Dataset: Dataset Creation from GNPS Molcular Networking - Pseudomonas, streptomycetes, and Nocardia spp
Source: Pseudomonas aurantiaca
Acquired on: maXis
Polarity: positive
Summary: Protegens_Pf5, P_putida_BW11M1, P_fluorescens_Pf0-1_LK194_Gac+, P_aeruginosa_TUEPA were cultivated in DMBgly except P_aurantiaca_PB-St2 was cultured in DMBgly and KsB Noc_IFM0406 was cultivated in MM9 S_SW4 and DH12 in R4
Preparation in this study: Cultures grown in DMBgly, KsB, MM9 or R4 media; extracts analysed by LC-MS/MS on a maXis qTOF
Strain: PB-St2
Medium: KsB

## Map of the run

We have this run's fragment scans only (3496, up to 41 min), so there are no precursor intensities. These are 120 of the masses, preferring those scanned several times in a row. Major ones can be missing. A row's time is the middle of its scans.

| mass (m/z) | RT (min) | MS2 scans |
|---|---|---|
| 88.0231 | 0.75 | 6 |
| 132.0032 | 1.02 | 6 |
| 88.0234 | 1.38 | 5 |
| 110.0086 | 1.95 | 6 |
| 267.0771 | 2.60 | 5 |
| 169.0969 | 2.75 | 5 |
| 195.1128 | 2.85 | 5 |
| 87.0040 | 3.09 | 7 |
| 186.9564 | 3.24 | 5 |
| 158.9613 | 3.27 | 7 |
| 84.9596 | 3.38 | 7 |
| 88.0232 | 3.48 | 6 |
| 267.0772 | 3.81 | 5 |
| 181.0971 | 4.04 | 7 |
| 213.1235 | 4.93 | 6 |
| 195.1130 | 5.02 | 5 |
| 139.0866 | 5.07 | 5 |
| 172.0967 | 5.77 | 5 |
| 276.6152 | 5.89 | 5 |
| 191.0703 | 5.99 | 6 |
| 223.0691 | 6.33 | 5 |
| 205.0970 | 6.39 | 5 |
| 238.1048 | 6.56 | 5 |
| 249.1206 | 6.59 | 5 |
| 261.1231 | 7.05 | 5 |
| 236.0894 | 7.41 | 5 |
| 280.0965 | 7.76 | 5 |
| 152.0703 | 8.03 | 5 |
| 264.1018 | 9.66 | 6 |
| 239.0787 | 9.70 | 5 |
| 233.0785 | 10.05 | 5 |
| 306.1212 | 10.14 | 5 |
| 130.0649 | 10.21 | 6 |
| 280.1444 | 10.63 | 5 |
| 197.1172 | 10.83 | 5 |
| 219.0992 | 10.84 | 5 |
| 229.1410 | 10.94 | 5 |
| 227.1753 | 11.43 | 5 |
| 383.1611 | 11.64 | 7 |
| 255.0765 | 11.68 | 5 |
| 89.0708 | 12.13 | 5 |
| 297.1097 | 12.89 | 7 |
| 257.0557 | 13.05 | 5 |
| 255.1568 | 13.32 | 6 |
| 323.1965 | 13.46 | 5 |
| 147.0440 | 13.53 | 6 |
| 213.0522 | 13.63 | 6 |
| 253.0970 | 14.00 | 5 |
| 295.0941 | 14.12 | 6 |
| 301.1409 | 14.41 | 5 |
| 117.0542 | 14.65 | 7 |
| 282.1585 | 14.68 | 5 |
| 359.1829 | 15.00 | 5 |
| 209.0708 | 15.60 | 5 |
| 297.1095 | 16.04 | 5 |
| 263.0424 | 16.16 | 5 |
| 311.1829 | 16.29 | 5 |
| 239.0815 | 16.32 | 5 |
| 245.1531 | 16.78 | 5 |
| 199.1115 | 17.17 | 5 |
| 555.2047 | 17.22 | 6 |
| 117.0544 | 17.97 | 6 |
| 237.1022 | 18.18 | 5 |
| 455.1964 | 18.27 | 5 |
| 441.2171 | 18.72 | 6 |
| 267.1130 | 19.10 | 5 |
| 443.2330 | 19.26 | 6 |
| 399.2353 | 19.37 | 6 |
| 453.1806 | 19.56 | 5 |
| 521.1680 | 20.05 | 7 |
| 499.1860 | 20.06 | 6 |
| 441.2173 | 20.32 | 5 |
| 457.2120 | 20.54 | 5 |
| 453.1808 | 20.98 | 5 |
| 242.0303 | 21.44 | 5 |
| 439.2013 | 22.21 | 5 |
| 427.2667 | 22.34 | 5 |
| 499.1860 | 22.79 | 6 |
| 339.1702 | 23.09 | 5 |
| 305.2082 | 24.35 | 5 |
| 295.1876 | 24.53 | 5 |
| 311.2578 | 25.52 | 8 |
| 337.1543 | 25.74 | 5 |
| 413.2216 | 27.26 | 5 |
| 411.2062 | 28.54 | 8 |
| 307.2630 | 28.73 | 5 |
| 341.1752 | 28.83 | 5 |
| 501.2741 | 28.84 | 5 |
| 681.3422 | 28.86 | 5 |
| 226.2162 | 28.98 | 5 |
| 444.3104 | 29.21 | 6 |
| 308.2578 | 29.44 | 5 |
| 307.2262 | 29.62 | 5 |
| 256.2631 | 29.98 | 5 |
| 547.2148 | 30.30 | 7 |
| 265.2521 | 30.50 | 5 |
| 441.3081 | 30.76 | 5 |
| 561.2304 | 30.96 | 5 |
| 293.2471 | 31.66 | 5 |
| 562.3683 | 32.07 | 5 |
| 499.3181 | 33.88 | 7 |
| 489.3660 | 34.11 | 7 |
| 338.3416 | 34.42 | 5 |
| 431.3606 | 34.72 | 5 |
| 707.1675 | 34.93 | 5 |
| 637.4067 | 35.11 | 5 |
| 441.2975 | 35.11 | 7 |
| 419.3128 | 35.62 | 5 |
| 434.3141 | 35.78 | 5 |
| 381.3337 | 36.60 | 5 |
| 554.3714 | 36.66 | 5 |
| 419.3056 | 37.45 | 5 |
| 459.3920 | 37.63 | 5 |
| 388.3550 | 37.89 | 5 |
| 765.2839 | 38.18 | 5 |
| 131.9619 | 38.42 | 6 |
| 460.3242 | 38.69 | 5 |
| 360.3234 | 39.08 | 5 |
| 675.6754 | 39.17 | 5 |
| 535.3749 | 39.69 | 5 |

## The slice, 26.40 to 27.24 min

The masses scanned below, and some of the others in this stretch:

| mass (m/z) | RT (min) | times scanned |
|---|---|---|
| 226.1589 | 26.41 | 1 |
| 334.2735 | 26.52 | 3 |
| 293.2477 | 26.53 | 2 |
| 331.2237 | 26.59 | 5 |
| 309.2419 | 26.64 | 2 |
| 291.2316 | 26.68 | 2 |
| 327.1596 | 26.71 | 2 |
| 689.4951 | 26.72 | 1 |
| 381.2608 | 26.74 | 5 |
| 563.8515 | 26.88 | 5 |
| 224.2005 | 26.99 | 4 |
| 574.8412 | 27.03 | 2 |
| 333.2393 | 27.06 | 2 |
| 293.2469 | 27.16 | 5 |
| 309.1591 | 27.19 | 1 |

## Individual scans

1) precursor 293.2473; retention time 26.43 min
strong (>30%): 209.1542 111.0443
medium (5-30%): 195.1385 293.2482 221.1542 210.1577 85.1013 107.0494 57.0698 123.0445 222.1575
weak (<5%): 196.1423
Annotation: Ion formula C19H33O2+; adduct and structure open. Likely class: Phenols.
Peak formulas, by exact mass:
- 293.2482 C19H33O2+ (precursor)
- 221.1542 C14H21O2+ (C5H12 lost)
- 209.1542 C13H21O2+ (C6H12 lost)
- 195.1385 C12H19O2+ (C7H14 lost)
- 123.0445 C7H7O2+ (C12H26 lost)
- 111.0443 C6H7O2+ (C13H26 lost)
- 107.0494 C7H7O+ (C12H26O lost)
- 85.1013 C6H13+
- 57.0698 C4H9+

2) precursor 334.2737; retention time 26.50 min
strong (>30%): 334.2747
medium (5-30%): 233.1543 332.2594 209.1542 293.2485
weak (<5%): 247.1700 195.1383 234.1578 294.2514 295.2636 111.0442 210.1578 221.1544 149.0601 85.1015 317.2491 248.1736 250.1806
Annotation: Ion formula C21H36NO2+; adduct and structure open.
Peak formulas, by exact mass:
- 334.2747 C21H36NO2+ (precursor)
- 317.2491 C21H33O2+ (NH3 lost)
- 295.2636 C19H35O2+ (C2HN lost)
- 293.2485 C19H33O2+ (C2H3N lost)
- 250.1806 C15H24NO2+ (C6H12 lost)
- 247.1700 C16H23O2+ (C5H13N lost)
- 233.1543 C15H21O2+ (C6H15N lost)
- 221.1544 C14H21O2+ (C7H15N lost)
- 209.1542 C13H21O2+ (C8H15N lost)
- 195.1383 C12H19O2+ (C9H17N lost)
- 149.0601 C9H9O2+ (C12H27N lost)
- 111.0442 C6H7O2+
- 85.1015 C6H13+

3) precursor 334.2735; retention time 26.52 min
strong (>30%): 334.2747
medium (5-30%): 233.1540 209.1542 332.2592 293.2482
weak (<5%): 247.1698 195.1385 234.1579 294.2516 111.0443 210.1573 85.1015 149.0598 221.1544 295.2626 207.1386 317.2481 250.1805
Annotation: Ion formula C21H36NO2+; adduct and structure open.
Peak formulas, by exact mass:
- 334.2747 C21H36NO2+ (precursor)
- 317.2481 C21H33O2+ (NH3 lost)
- 293.2482 C19H33O2+ (C2H3N lost)
- 250.1805 C15H24NO2+ (C6H12 lost)
- 247.1698 C16H23O2+ (C5H13N lost)
- 233.1540 C15H21O2+ (C6H15N lost)
- 221.1544 C14H21O2+ (C7H15N lost)
- 209.1542 C13H21O2+ (C8H15N lost)
- 207.1386 C13H19O2+ (C8H17N lost)
- 195.1385 C12H19O2+ (C9H17N lost)
- 149.0598 C9H9O2+ (C12H27N lost)
- 111.0443 C6H7O2+
- 85.1015 C6H13+

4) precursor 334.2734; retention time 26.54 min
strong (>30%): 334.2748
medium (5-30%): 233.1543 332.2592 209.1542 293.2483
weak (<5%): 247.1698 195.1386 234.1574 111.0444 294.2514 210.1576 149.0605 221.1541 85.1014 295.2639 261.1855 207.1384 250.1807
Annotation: Ion formula C21H36NO2+; adduct and structure open.
Peak formulas, by exact mass:
- 334.2748 C21H36NO2+ (precursor)
- 295.2639 C19H35O2+ (C2HN lost)
- 293.2483 C19H33O2+ (C2H3N lost)
- 261.1855 C17H25O2+ (C4H11N lost)
- 250.1807 C15H24NO2+ (C6H12 lost)
- 247.1698 C16H23O2+ (C5H13N lost)
- 233.1543 C15H21O2+ (C6H15N lost)
- 221.1541 C14H21O2+ (C7H15N lost)
- 209.1542 C13H21O2+ (C8H15N lost)
- 207.1384 C13H19O2+ (C8H17N lost)
- 195.1386 C12H19O2+ (C9H17N lost)
- 149.0605 C9H9O2+ (C12H27N lost)
- 111.0444 C6H7O2+
- 85.1014 C6H13+

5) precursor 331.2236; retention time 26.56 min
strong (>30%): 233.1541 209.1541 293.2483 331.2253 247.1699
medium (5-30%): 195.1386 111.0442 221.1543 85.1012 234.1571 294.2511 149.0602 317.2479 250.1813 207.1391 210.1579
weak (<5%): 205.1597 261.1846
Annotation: C19H32NaO3+; most likely C19H32O3 as [M+Na]+. No structure assigned. Another ion of the same compound would help confirm this.
Peak formulas, by exact mass:
- 331.2253 C19H32NaO3+ (precursor)
- 261.1846 C17H25O2+
- 247.1699 C16H23O2+
- 233.1541 C15H21O2+
- 221.1543 C14H21O2+ (C5H11NaO lost)
- 209.1541 C13H21O2+ (C6H11NaO lost)
- 207.1391 C13H19O2+ (C6H13NaO lost)
- 205.1597 C14H21O+ (C5H11NaO2 lost)
- 195.1386 C12H19O2+ (C7H13NaO lost)
- 149.0602 C9H9O2+
- 111.0442 C6H7O2+
- 85.1012 C6H13+

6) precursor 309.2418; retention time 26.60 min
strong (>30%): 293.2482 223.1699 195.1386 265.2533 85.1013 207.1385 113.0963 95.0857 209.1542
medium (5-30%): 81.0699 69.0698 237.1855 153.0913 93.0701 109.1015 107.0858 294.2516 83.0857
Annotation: Appears at about the same time as scan 5, and together they fit one molecule, C19H32O3, as [M+Na]+ there and [M+H]+ here. The ion is then C19H33O3+.
Peak formulas, by exact mass:
- 265.2533 C18H33O+ (CO2 lost)
- 237.1855 C15H25O2+ (C4H8O lost)
- 223.1699 C14H23O2+ (C5H10O lost)
- 209.1542 C13H21O2+ (C6H12O lost)
- 207.1385 C13H19O2+ (C6H14O lost)
- 195.1386 C12H19O2+ (C7H14O lost)
- 153.0913 C9H13O2+ (C10H20O lost)
- 113.0963 C7H13O+ (C12H20O2 lost)
- 109.1015 C8H13+
- 107.0858 C8H11+
- 95.0857 C7H11+
- 93.0701 C7H9+
- 85.1013 C6H13+
- 83.0857 C6H11+
- 81.0699 C6H9+
- 69.0698 C5H9+

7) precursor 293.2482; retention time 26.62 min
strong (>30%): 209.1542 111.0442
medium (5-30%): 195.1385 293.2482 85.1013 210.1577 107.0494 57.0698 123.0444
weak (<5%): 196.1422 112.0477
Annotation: Ion formula C19H33O2+; adduct and structure open. Likely class: Phenols.
Peak formulas, by exact mass:
- 293.2482 C19H33O2+ (precursor)
- 209.1542 C13H21O2+ (C6H12 lost)
- 195.1385 C12H19O2+ (C7H14 lost)
- 123.0444 C7H7O2+ (C12H26 lost)
- 111.0442 C6H7O2+ (C13H26 lost)
- 107.0494 C7H7O+ (C12H26O lost)
- 85.1013 C6H13+
- 57.0698 C4H9+

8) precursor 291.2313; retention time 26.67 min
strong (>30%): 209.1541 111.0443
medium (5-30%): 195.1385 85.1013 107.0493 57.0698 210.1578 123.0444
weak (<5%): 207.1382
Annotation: Ion formula C19H31O2+; adduct and structure open.
Peak formulas, by exact mass:
- 209.1541 C13H21O2+ (C6H10 lost)
- 195.1385 C12H19O2+ (C7H12 lost)
- 123.0444 C7H7O2+ (C12H24 lost)
- 111.0443 C6H7O2+ (C13H24 lost)
- 107.0493 C7H7O+ (C12H24O lost)
- 85.1013 C6H13+
- 57.0698 C4H9+

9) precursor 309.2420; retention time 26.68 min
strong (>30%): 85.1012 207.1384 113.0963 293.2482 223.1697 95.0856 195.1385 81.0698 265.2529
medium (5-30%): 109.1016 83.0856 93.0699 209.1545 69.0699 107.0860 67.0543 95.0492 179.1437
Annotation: Appears at about the same time as scan 5, and the two masses fit one molecule, C19H32O3, as [M+Na]+ there and [M+H]+ here. That would make the ion C19H33O3+.
Peak formulas, by exact mass:
- 265.2529 C18H33O+ (CO2 lost)
- 223.1697 C14H23O2+ (C5H10O lost)
- 209.1545 C13H21O2+ (C6H12O lost)
- 207.1384 C13H19O2+ (C6H14O lost)
- 195.1385 C12H19O2+ (C7H14O lost)
- 179.1437 C12H19O+ (C7H14O2 lost)
- 113.0963 C7H13O+ (C12H20O2 lost)
- 109.1016 C8H13+
- 107.0860 C8H11+
- 95.0856 C7H11+
- 95.0492 C6H7O+
- 93.0699 C7H9+
- 85.1012 C6H13+
- 83.0856 C6H11+
- 81.0698 C6H9+
- 69.0699 C5H9+
- 67.0543 C5H7+

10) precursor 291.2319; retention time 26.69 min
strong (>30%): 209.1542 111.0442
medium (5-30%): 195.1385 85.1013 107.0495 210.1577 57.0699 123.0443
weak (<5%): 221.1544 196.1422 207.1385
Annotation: Ion formula C19H31O2+; adduct and structure open.
Peak formulas, by exact mass:
- 209.1542 C13H21O2+ (C6H10 lost)
- 195.1385 C12H19O2+ (C7H12 lost)
- 123.0443 C7H7O2+ (C12H24 lost)
- 111.0442 C6H7O2+ (C13H24 lost)
- 107.0495 C7H7O+ (C12H24O lost)
- 85.1013 C6H13+
- 57.0699 C4H9+

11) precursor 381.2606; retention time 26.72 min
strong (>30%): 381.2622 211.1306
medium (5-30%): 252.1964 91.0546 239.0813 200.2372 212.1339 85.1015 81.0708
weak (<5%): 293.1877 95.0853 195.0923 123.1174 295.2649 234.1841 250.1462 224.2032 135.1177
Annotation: Best ion formula, uncertain: C20H38NaO5+.
Peak formulas, by exact mass:
- 381.2622 C20H38NaO5+ (precursor)
- 295.2649 C19H35O2+ (CH3NaO3 lost)
- 211.1306 C10H20NaO3+ (C10H18O2 lost)
- 135.1177 C10H15+
- 123.1174 C9H15+
- 95.0853 C7H11+
- 91.0546 C7H7+
- 85.1015 C6H13+
- 81.0708 C6H9+

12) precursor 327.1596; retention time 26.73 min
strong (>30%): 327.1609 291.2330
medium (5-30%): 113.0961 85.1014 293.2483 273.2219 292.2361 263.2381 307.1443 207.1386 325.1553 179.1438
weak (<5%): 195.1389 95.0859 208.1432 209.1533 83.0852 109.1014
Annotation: By mass alone: 113.0961 C7H13O+, 109.1014 C8H13+, 95.0859 C7H11+, 85.1014 C6H13+, 83.0852 C6H11+.

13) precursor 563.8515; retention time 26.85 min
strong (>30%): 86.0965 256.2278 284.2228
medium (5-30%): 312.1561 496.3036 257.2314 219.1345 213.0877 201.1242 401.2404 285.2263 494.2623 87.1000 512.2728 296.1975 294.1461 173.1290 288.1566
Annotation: By mass alone: 173.1290 C8H17N2O2+, 86.0965 C5H12N+.

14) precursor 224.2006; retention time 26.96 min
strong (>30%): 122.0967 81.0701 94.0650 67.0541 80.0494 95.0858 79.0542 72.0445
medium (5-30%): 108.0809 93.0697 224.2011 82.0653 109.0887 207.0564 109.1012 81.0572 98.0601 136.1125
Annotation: C14H26NO+; most likely C14H25NO as [M+H]+. No structure assigned.
Peak formulas, by exact mass:
- 224.2011 C14H26NO+ (precursor)
- 136.1125 C9H14N+ (C5H12O lost)
- 122.0967 C8H12N+ (C6H14O lost)
- 109.1012 C8H13+ (C6H13NO lost)
- 108.0809 C7H10N+ (C7H16O lost)
- 98.0601 C5H8NO+ (C9H18 lost)
- 95.0858 C7H11+ (C7H15NO lost)
- 94.0650 C6H8N+ (C8H18O lost)
- 93.0697 C7H9+ (C7H17NO lost)
- 82.0653 C5H8N+ (C9H18O lost)
- 81.0701 C6H9+ (C8H17NO lost)
- 80.0494 C5H6N+ (C9H20O lost)
- 79.0542 C6H7+ (C8H19NO lost)
- 72.0445 C3H6NO+ (C11H20 lost)
- 67.0541 C5H7+ (C9H19NO lost)

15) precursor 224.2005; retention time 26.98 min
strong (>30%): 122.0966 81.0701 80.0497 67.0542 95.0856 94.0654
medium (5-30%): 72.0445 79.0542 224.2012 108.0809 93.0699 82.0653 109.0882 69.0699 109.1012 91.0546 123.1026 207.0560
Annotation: Ion formula C14H26NO+; adduct and structure open.
Peak formulas, by exact mass:
- 224.2012 C14H26NO+ (precursor)
- 122.0966 C8H12N+ (C6H14O lost)
- 109.1012 C8H13+ (C6H13NO lost)
- 108.0809 C7H10N+ (C7H16O lost)
- 95.0856 C7H11+ (C7H15NO lost)
- 94.0654 C6H8N+ (C8H18O lost)
- 93.0699 C7H9+ (C7H17NO lost)
- 91.0546 C7H7+
- 82.0653 C5H8N+ (C9H18O lost)
- 81.0701 C6H9+ (C8H17NO lost)
- 80.0497 C5H6N+ (C9H20O lost)
- 79.0542 C6H7+ (C8H19NO lost)
- 72.0445 C3H6NO+ (C11H20 lost)
- 69.0699 C5H9+ (C9H17NO lost)
- 67.0542 C5H7+ (C9H19NO lost)

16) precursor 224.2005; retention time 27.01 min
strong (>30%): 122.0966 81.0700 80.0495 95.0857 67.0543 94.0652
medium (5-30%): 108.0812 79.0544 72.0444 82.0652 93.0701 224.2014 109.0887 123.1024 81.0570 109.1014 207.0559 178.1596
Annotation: C14H26NO+; most likely C14H25NO as [M+H]+. No structure assigned.
Peak formulas, by exact mass:
- 224.2014 C14H26NO+ (precursor)
- 178.1596 C12H20N+ (C2H6O lost)
- 122.0966 C8H12N+ (C6H14O lost)
- 109.1014 C8H13+ (C6H13NO lost)
- 108.0812 C7H10N+ (C7H16O lost)
- 95.0857 C7H11+ (C7H15NO lost)
- 94.0652 C6H8N+ (C8H18O lost)
- 93.0701 C7H9+ (C7H17NO lost)
- 82.0652 C5H8N+ (C9H18O lost)
- 81.0700 C6H9+ (C8H17NO lost)
- 80.0495 C5H6N+ (C9H20O lost)
- 79.0544 C6H7+ (C8H19NO lost)
- 72.0444 C3H6NO+ (C11H20 lost)
- 67.0543 C5H7+ (C9H19NO lost)

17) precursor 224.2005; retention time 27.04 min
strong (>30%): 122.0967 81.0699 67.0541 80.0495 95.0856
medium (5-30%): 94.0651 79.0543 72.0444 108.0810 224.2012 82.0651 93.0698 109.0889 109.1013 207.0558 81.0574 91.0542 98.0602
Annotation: C14H26NO+; most likely C14H25NO as [M+H]+. No structure assigned.
Peak formulas, by exact mass:
- 224.2012 C14H26NO+ (precursor)
- 122.0967 C8H12N+ (C6H14O lost)
- 109.1013 C8H13+ (C6H13NO lost)
- 108.0810 C7H10N+ (C7H16O lost)
- 98.0602 C5H8NO+ (C9H18 lost)
- 95.0856 C7H11+ (C7H15NO lost)
- 94.0651 C6H8N+ (C8H18O lost)
- 93.0698 C7H9+ (C7H17NO lost)
- 91.0542 C7H7+
- 82.0651 C5H8N+ (C9H18O lost)
- 81.0699 C6H9+ (C8H17NO lost)
- 80.0495 C5H6N+ (C9H20O lost)
- 79.0543 C6H7+ (C8H19NO lost)
- 72.0444 C3H6NO+ (C11H20 lost)
- 67.0541 C5H7+ (C9H19NO lost)

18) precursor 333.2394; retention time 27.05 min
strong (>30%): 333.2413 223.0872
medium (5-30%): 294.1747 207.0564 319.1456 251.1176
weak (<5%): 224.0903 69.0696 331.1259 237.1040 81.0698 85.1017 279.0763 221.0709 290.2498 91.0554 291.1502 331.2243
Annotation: By mass alone: 85.1017 C6H13+, 81.0698 C6H9+, 69.0696 C5H9+.

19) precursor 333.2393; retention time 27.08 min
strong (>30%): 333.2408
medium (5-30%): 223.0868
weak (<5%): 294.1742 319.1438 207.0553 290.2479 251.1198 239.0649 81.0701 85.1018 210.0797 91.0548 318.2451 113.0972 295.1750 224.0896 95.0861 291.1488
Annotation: By mass alone: 95.0861 C7H11+, 91.0548 C7H7+, 85.1018 C6H13+, 81.0701 C6H9+.

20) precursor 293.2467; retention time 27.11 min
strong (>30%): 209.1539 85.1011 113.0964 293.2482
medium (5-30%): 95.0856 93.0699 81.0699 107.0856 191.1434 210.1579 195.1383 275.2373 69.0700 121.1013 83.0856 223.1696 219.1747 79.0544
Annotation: Ion formula C19H33O2+; adduct and structure open.
Peak formulas, by exact mass:
- 293.2482 C19H33O2+ (precursor)
- 275.2373 C19H31O+ (H2O lost)
- 223.1696 C14H23O2+ (C5H10 lost)
- 219.1747 C15H23O+ (C4H10O lost)
- 209.1539 C13H21O2+ (C6H12 lost)
- 195.1383 C12H19O2+ (C7H14 lost)
- 191.1434 C13H19O+ (C6H14O lost)
- 121.1013 C9H13+ (C10H20O2 lost)
- 113.0964 C7H13O+ (C12H20O lost)
- 107.0856 C8H11+ (C11H22O2 lost)
- 95.0856 C7H11+ (C12H22O2 lost)
- 93.0699 C7H9+
- 85.1011 C6H13+
- 83.0856 C6H11+
- 81.0699 C6H9+
- 79.0544 C6H7+
- 69.0700 C5H9+

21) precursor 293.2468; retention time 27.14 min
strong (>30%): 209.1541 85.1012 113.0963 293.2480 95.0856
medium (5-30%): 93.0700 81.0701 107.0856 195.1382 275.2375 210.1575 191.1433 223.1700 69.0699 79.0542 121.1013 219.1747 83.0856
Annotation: Ion formula C19H33O2+; adduct and structure open.
Peak formulas, by exact mass:
- 293.2480 C19H33O2+ (precursor)
- 275.2375 C19H31O+ (H2O lost)
- 223.1700 C14H23O2+ (C5H10 lost)
- 219.1747 C15H23O+ (C4H10O lost)
- 209.1541 C13H21O2+ (C6H12 lost)
- 195.1382 C12H19O2+ (C7H14 lost)
- 191.1433 C13H19O+ (C6H14O lost)
- 121.1013 C9H13+ (C10H20O2 lost)
- 113.0963 C7H13O+ (C12H20O lost)
- 107.0856 C8H11+ (C11H22O2 lost)
- 95.0856 C7H11+ (C12H22O2 lost)
- 93.0700 C7H9+
- 85.1012 C6H13+
- 83.0856 C6H11+
- 81.0701 C6H9+
- 79.0542 C6H7+
- 69.0699 C5H9+

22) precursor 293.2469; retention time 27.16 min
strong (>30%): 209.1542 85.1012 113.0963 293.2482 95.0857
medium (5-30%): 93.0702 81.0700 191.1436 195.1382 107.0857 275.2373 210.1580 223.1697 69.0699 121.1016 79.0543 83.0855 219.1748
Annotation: Ion formula C19H33O2+; adduct and structure open.
Peak formulas, by exact mass:
- 293.2482 C19H33O2+ (precursor)
- 275.2373 C19H31O+ (H2O lost)
- 223.1697 C14H23O2+ (C5H10 lost)
- 219.1748 C15H23O+ (C4H10O lost)
- 209.1542 C13H21O2+ (C6H12 lost)
- 195.1382 C12H19O2+ (C7H14 lost)
- 191.1436 C13H19O+ (C6H14O lost)
- 121.1016 C9H13+ (C10H20O2 lost)
- 113.0963 C7H13O+ (C12H20O lost)
- 107.0857 C8H11+ (C11H22O2 lost)
- 95.0857 C7H11+ (C12H22O2 lost)
- 93.0702 C7H9+
- 85.1012 C6H13+
- 83.0855 C6H11+
- 81.0700 C6H9+
- 79.0543 C6H7+
- 69.0699 C5H9+

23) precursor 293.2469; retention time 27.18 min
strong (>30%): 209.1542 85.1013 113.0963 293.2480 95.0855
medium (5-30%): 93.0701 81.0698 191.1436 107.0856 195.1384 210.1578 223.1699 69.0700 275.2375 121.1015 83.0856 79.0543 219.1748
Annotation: Ion formula C19H33O2+; adduct and structure open.
Peak formulas, by exact mass:
- 293.2480 C19H33O2+ (precursor)
- 275.2375 C19H31O+ (H2O lost)
- 223.1699 C14H23O2+ (C5H10 lost)
- 219.1748 C15H23O+ (C4H10O lost)
- 209.1542 C13H21O2+ (C6H12 lost)
- 195.1384 C12H19O2+ (C7H14 lost)
- 191.1436 C13H19O+ (C6H14O lost)
- 121.1015 C9H13+ (C10H20O2 lost)
- 113.0963 C7H13O+ (C12H20O lost)
- 107.0856 C8H11+ (C11H22O2 lost)
- 95.0855 C7H11+ (C12H22O2 lost)
- 93.0701 C7H9+
- 85.1013 C6H13+
- 83.0856 C6H11+
- 81.0698 C6H9+
- 79.0543 C6H7+
- 69.0700 C5H9+

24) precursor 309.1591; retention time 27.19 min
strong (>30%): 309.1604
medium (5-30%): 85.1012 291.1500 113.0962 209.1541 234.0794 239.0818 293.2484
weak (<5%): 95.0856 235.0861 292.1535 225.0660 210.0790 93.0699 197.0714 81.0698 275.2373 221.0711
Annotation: C19H21N2O2+; most likely C19H20N2O2 as [M+H]+. No structure assigned.
Peak formulas, by exact mass:
- 309.1604 C19H21N2O2+ (precursor)
- 291.1500 C19H19N2O+ (H2O lost)
- 239.0818 C14H11N2O2+ (C5H10 lost)
- 235.0861 C15H11N2O+ (C4H10O lost)
- 234.0794 C15H10N2O+•
- 225.0660 C13H9N2O2+ (C6H12 lost)
- 221.0711 C14H9N2O+ (C5H12O lost)
- 210.0790 C13H10N2O+•
- 197.0714 C12H9N2O+ (C7H12O lost)
- 113.0962 C7H13O+ (C12H8N2O lost)
- 95.0856 C7H11+
- 93.0699 C7H9+
- 85.1012 C6H13+
- 81.0698 C6H9+

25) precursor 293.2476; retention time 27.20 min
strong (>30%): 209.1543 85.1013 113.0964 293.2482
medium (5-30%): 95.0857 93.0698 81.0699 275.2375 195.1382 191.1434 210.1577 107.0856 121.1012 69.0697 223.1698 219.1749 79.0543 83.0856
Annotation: Ion formula C19H33O2+; adduct and structure open.
Peak formulas, by exact mass:
- 293.2482 C19H33O2+ (precursor)
- 275.2375 C19H31O+ (H2O lost)
- 223.1698 C14H23O2+ (C5H10 lost)
- 219.1749 C15H23O+ (C4H10O lost)
- 209.1543 C13H21O2+ (C6H12 lost)
- 195.1382 C12H19O2+ (C7H14 lost)
- 191.1434 C13H19O+ (C6H14O lost)
- 121.1012 C9H13+ (C10H20O2 lost)
- 113.0964 C7H13O+ (C12H20O lost)
- 107.0856 C8H11+ (C11H22O2 lost)
- 95.0857 C7H11+ (C12H22O2 lost)
- 93.0698 C7H9+
- 85.1013 C6H13+
- 83.0856 C6H11+
- 81.0699 C6H9+
- 79.0543 C6H7+
- 69.0697 C5H9+

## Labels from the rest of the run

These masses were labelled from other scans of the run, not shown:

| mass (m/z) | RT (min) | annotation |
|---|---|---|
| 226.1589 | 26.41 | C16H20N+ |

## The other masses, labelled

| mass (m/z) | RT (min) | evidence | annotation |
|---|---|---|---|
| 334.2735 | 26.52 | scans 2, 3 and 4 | C21H36NO2+ |
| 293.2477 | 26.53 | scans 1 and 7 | C19H33O2+ |
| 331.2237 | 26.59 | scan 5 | probably C19H32O3 [M+Na]+ |
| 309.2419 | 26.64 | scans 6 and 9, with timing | probably [M+H]+ of the molecule that gives 331.2237 (C19H32O3) |
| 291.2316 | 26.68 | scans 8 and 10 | C19H31O2+ |
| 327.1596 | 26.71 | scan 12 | unknown |
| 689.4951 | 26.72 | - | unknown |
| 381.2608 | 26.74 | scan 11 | tentatively C20H38NaO5+ |
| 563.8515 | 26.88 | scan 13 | unknown |
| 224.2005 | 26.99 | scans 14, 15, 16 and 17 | probably C14H25NO [M+H]+ |
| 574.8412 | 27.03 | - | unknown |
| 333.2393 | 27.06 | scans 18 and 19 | unknown |
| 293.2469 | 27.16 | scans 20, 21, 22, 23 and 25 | C19H33O2+ |
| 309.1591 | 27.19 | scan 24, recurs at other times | probably C19H20N2O2 [M+H]+ (perhaps background, or a peak's tail) |

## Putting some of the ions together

- At 26.59 min, 2 masses probably come from one molecule, C19H32O3: 331.2237 [M+Na]+ and 309.2419 [M+H]+.